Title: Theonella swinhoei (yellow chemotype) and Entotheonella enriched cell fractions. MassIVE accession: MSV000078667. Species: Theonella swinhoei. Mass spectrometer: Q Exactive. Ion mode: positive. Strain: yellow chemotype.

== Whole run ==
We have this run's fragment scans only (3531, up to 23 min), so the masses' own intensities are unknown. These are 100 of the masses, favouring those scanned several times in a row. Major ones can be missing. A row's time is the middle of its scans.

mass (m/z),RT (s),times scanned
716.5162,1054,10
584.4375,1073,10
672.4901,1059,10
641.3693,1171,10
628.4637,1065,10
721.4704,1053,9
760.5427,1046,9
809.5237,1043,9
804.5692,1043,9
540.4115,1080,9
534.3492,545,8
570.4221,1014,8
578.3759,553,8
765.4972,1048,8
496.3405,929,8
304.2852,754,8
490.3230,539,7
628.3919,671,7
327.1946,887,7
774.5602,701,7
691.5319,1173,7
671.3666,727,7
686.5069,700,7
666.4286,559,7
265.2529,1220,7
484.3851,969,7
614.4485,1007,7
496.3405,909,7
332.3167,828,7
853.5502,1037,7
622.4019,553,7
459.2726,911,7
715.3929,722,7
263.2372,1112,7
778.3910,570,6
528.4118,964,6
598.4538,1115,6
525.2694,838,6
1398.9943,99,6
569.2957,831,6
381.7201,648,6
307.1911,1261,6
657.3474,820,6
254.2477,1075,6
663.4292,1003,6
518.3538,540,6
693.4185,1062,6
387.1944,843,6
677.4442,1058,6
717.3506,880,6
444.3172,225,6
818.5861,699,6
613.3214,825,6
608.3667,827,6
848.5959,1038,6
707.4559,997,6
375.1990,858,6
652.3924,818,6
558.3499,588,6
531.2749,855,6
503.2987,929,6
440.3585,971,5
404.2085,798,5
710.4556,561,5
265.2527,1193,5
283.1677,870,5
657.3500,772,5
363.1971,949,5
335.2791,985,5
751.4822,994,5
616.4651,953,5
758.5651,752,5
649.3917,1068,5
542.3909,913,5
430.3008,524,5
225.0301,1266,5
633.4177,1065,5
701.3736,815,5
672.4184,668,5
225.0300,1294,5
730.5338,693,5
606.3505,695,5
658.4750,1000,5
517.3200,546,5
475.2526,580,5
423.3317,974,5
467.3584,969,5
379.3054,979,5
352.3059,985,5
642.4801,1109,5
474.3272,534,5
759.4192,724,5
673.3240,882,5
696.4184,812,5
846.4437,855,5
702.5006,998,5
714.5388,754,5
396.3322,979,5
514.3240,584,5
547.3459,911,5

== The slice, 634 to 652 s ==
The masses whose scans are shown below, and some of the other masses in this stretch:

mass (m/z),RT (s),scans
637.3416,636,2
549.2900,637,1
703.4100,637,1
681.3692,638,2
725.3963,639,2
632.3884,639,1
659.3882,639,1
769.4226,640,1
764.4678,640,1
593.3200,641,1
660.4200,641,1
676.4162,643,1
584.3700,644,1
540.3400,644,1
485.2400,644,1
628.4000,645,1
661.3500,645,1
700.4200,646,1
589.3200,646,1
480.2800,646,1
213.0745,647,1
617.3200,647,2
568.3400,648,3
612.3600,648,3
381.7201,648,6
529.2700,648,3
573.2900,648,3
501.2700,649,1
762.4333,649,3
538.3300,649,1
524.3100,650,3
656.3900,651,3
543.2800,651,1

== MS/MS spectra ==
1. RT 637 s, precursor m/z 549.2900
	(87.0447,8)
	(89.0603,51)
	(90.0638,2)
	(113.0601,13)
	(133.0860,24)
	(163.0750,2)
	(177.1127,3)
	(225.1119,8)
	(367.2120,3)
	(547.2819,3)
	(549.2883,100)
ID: Ranked ion formulas (unconfirmed): C26H45O12+, score 0.73. If right, neutral C26H44O12, [M+H]+. Under C26H45O12+: assigned ions: 367.2120 C20H31O6+, 225.1119 C12H17O4+, 177.1127 C8H17O4+, 113.0601 C6H9O2+, 89.0603 C4H9O2+, 87.0447 C4H7O2+.

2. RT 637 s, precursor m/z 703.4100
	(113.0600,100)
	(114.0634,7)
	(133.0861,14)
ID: Tentative composition C32H63O16+.
Possible structures for C32H62O16 [M+H]+ (probability):
- C=C(C)C(=O)OCCOCCOCCOCCOCCOCCOCCOCCOCCOCCOCCOCCOCCOCCO: 52%
- not listed: 48%
Assigned peaks:
- 113.0600: C6H9O2+

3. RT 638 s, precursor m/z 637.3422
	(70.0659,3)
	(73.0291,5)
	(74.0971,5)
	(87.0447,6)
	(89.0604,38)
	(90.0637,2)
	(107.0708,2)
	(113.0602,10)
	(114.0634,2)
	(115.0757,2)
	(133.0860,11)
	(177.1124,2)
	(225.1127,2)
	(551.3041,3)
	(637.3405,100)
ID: [M+Na]+ of C28H54O14; best candidate, uncertain: C=C(C)C(=O)OCCOCCOCCOCCOCCOCCOCCOCCOCCOCCOCCOCCO. This ion alone may not settle the call.
Assigned peaks:
- 73.0291: C3H5O2+
- 87.0447: C4H7O2+
- 89.0604: C4H9O2+
- 107.0708: C4H11O3+
- 113.0602: C6H9O2+
- 115.0757: C6H11O2+
- 177.1124: C8H17O4+
- 225.1127: C12H17O4+
- 551.3041: C24H48NaO12+
- 637.3405: C28H54NaO14+ (precursor)

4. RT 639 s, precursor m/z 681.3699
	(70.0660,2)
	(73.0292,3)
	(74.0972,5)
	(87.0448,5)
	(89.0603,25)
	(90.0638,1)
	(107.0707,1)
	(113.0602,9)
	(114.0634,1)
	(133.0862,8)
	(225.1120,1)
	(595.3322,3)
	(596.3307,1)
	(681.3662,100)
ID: [M+Na]+ of C30H58O15; best candidate, uncertain: C=C(C)C(=O)OCCOCCOCCOCCOCCOCCOCCOCCOCCOCCOCCOCCOCCO. This ion alone may not settle the call.
Assigned peaks:
- 73.0292: C3H5O2+
- 87.0448: C4H7O2+
- 89.0603: C4H9O2+
- 107.0707: C4H11O3+
- 113.0602: C6H9O2+
- 225.1120: C12H17O4+
- 681.3662: C30H58NaO15+ (precursor)

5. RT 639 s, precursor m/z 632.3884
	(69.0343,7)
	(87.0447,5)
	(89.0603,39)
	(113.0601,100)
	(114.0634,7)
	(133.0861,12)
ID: Comes out with scan 3, and the two masses fit one molecule, C28H54O14, as [M+Na]+ there and [M+NH4]+ here. [M+NH4]+ of C28H54O14; best candidate, uncertain: C=C(C)C(=O)OCCOCCOCCOCCOCCOCCOCCOCCOCCOCCOCCOCCO.
Possible structures for C28H54O14 [M+NH4]+ (probability):
- C=C(C)C(=O)OCCOCCOCCOCCOCCOCCOCCOCCOCCOCCOCCOCCO: 63%
- not listed: 37%
Assigned peaks:
- 69.0343: C4H5O+
- 87.0447: C4H7O2+
- 89.0603: C4H9O2+
- 113.0601: C6H9O2+

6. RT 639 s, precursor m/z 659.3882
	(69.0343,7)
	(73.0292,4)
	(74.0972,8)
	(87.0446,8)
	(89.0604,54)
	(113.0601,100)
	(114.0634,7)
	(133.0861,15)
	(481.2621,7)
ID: Elutes with scan 4, and together they fit one molecule, C30H58O15, as [M+Na]+ there and [M+H]+ here. Going by this scan only: Small ions: 89.0604 C4H9O2+, 87.0446 C4H7O2+, 74.0972 C4H12N+, 69.0343 C4H5O+.

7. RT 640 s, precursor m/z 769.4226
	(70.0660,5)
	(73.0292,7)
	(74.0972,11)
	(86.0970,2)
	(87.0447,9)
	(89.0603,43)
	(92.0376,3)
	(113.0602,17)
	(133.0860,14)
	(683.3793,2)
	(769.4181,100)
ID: Small ions: 113.0602 C6H9O2+, 89.0603 C4H9O2+, 87.0447 C4H7O2+, 74.0972 C4H12N+, 73.0292 C3H5O2+, 70.0660 C4H8N+.

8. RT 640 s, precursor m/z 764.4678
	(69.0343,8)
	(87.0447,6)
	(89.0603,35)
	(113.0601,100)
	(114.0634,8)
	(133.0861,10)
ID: [M+NH4]+ of C34H66O17; best candidate, uncertain: C=C(C)C(=O)OCCOCCOCCOCCOCCOCCOCCOCCOCCOCCOCCOCCOCCOCCOCCO.
Possible structures for C34H66O17 [M+NH4]+ (probability):
- C=C(C)C(=O)OCCOCCOCCOCCOCCOCCOCCOCCOCCOCCOCCOCCOCCOCCOCCO: 63%
- not listed: 37%
Assigned peaks:
- 69.0343: C4H5O+
- 87.0447: C4H7O2+
- 89.0603: C4H9O2+
- 113.0601: C6H9O2+

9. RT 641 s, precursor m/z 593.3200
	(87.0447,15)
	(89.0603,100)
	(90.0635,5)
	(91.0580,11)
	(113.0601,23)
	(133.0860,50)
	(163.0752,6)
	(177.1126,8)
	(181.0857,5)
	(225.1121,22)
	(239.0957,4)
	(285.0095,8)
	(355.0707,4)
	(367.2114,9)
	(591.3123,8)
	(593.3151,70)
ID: Small ions: 89.0603 C4H9O2+, 87.0447 C4H7O2+.

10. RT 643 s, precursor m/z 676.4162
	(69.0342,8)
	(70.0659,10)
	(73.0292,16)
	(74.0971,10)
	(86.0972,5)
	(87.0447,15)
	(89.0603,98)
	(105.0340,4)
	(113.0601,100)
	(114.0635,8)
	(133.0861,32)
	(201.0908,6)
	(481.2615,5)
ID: [M+NH4]+ of C30H58O15; best candidate, uncertain: C=C(C)C(=O)OCCOCCOCCOCCOCCOCCOCCOCCOCCOCCOCCOCCOCCO.
Possible structures for C30H58O15 [M+NH4]+ (probability):
- C=C(C)C(=O)OCCOCCOCCOCCOCCOCCOCCOCCOCCOCCOCCOCCOCCO: 61%
- not listed: 39%
Assigned peaks:
- 69.0342: C4H5O+
- 73.0292: C3H5O2+
- 87.0447: C4H7O2+
- 89.0603: C4H9O2+
- 105.0340: C7H5O+
- 113.0601: C6H9O2+

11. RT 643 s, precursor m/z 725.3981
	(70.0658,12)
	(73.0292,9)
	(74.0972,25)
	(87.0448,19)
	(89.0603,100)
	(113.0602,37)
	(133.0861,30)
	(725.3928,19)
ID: Small ions: 113.0602 C6H9O2+, 89.0603 C4H9O2+, 87.0448 C4H7O2+, 74.0972 C4H12N+, 73.0292 C3H5O2+, 70.0658 C4H8N+.

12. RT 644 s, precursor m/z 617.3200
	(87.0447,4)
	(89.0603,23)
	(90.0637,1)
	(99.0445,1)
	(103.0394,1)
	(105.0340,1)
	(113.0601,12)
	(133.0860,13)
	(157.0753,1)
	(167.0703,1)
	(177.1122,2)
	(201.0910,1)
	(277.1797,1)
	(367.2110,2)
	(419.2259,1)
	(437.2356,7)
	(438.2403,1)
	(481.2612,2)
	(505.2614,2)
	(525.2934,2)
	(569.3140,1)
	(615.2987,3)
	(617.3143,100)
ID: Small ions: 89.0603 C4H9O2+, 87.0447 C4H7O2+.

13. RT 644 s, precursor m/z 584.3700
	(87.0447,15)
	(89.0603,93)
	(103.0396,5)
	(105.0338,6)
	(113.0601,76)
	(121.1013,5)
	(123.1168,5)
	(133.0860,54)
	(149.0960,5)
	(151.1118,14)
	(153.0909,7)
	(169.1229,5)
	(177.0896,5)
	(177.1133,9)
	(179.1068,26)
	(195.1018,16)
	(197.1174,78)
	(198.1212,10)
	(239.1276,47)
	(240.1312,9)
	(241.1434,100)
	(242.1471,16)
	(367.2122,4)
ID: Small ions: 89.0603 C4H9O2+, 87.0447 C4H7O2+.

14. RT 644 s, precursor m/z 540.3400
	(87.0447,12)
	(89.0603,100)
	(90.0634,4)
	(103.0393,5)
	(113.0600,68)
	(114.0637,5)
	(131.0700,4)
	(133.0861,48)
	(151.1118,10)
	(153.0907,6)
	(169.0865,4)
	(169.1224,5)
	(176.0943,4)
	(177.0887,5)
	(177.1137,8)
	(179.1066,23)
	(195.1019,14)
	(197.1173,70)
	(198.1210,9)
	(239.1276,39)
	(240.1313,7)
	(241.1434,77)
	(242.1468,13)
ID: Tentative composition C25H50NO11+.
Assigned peaks:
- 87.0447: C4H7O2+
- 89.0603: C4H9O2+
- 103.0393: C4H7O3+
- 113.0600: C6H9O2+
- 131.0700: C6H11O3+
- 151.1118: C10H15O+
- 169.0865: C9H13O3+
- 169.1224: C10H17O2+
- 177.1137: C8H17O4+
- 179.1066: C11H15O2+
- 195.1019: C11H15O3+
- 197.1173: C11H17O3+
- 239.1276: C13H19O4+
- 241.1434: C13H21O4+

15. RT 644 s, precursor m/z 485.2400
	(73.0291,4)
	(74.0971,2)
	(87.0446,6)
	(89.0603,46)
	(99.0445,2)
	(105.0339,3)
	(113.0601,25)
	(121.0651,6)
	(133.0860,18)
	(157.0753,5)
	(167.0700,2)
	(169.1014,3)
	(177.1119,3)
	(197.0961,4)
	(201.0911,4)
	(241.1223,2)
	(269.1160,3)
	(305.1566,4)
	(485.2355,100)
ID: Small ions: 169.1014 C13H13+, 89.0603 C4H9O2+, 87.0446 C4H7O2+, 73.0291 C3H5O2+.

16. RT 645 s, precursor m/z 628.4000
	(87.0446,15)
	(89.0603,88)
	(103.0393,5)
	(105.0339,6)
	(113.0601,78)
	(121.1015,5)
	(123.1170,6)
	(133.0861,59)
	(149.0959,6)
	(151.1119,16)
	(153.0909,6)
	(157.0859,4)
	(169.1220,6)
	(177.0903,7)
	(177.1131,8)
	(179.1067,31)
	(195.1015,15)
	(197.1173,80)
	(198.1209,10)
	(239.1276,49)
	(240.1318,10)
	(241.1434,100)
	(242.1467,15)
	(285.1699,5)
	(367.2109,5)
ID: Small ions: 123.1170 C9H15+, 89.0603 C4H9O2+, 87.0446 C4H7O2+.

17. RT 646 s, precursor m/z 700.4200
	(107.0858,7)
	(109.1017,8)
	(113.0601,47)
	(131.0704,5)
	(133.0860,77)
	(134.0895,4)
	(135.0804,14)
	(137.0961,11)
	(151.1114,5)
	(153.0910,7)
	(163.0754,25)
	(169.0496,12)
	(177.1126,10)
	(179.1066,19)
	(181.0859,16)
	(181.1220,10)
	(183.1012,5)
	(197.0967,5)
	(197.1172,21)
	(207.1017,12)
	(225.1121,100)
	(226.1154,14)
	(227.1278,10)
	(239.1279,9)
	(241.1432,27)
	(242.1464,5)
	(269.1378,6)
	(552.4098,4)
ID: Small ions: 109.1017 C8H13+, 107.0858 C8H11+.

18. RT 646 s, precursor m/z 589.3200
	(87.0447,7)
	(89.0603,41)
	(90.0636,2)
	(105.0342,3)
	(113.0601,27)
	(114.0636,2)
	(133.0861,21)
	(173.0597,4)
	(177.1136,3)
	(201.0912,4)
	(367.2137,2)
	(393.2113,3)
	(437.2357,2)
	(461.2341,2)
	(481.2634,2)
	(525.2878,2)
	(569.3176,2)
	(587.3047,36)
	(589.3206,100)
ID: Small ions: 89.0603 C4H9O2+, 87.0447 C4H7O2+. Ranked ion formulas (unconfirmed): C33H49O7S+, score 0.34.

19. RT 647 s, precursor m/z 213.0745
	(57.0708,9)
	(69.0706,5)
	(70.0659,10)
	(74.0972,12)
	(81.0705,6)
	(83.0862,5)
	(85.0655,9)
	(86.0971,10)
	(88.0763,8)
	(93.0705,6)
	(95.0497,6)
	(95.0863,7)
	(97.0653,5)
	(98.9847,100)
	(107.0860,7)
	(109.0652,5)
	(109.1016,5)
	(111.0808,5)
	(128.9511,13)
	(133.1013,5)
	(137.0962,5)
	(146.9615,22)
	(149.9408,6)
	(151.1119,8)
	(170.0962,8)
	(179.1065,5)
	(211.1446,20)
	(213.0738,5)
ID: Small ions: 109.1016 C8H13+, 107.0860 C8H11+, 97.0653 C6H9O+, 95.0497 C6H7O+, 93.0705 C7H9+, 85.0655 C5H9O+, 81.0705 C6H9+, 70.0659 C4H8N+, 69.0706 C5H9+, 57.0708 C4H9+.

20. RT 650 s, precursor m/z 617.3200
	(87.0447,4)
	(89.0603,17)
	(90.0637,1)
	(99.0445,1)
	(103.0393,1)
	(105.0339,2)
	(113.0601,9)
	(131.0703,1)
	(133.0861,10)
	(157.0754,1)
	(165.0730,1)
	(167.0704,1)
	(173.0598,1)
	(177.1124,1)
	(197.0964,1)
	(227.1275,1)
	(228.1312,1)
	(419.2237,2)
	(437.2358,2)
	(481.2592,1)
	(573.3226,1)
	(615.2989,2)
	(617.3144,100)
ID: Small ions: 89.0603 C4H9O2+, 87.0447 C4H7O2+. Ranked ion formulas (unconfirmed): C29H50N2O10P+, score 0.14.

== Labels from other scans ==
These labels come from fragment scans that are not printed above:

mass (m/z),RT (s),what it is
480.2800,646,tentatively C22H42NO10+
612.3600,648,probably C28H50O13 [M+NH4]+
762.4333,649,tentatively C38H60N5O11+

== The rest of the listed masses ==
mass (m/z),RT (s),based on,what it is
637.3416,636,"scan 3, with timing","probably [M+Na]+ of the molecule that gives 632.3884 (C28H54O14), usually a lab contaminant"
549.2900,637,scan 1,unassigned
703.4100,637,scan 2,tentatively C32H63O16+
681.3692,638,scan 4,"tentatively C=C(C)C(=O)OCCOCCOCCOCCOCCOCCOCCOCCOCCOCCOCCOCCOCCO, C30H58O15 [M+Na]+, usually a lab contaminant"
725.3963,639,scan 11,unassigned
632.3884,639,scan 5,"tentatively C=C(C)C(=O)OCCOCCOCCOCCOCCOCCOCCOCCOCCOCCOCCOCCO, C28H54O14 [M+NH4]+, usually a lab contaminant"
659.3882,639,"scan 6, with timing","probably [M+H]+ of the molecule that gives 676.4162 (C30H58O15), usually a lab contaminant"
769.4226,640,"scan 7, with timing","probably [M+Na]+ of the molecule that gives 764.4678 (C34H66O17), usually a lab contaminant"
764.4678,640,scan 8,"tentatively C=C(C)C(=O)OCCOCCOCCOCCOCCOCCOCCOCCOCCOCCOCCOCCOCCOCCOCCO, C34H66O17 [M+NH4]+, usually a lab contaminant"
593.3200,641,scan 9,unassigned
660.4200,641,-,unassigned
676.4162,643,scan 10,"tentatively C=C(C)C(=O)OCCOCCOCCOCCOCCOCCOCCOCCOCCOCCOCCOCCOCCO, C30H58O15 [M+NH4]+, usually a lab contaminant"
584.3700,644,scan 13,unassigned
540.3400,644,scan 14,"tentatively C25H50NO11+, in a PEG-type series, so probably a contaminant"
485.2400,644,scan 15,unassigned
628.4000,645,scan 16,unassigned
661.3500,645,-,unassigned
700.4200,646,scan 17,unassigned
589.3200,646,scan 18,unassigned
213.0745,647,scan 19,unassigned
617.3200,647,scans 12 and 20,unassigned
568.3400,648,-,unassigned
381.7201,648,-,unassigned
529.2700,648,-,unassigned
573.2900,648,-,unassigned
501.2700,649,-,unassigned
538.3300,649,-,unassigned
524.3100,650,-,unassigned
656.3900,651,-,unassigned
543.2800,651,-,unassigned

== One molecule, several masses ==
- At 639 s, 2 masses probably come from one molecule, tentatively C=C(C)C(=O)OCCOCCOCCOCCOCCOCCOCCOCCOCCOCCOCCOCCO (C28H54O14), usually a lab contaminant: 632.3884 [M+NH4]+ and 637.3416 [M+Na]+.
- At 640 s, 2 masses probably come from one molecule, tentatively C=C(C)C(=O)OCCOCCOCCOCCOCCOCCOCCOCCOCCOCCOCCOCCOCCOCCOCCO (C34H66O17), usually a lab contaminant: 764.4678 [M+NH4]+ and 769.4226 [M+Na]+.
- At 643 s, 2 masses probably come from one molecule, tentatively C=C(C)C(=O)OCCOCCOCCOCCOCCOCCOCCOCCOCCOCCOCCOCCOCCO (C30H58O15), usually a lab contaminant: 676.4162 [M+NH4]+ and 659.3882 [M+H]+.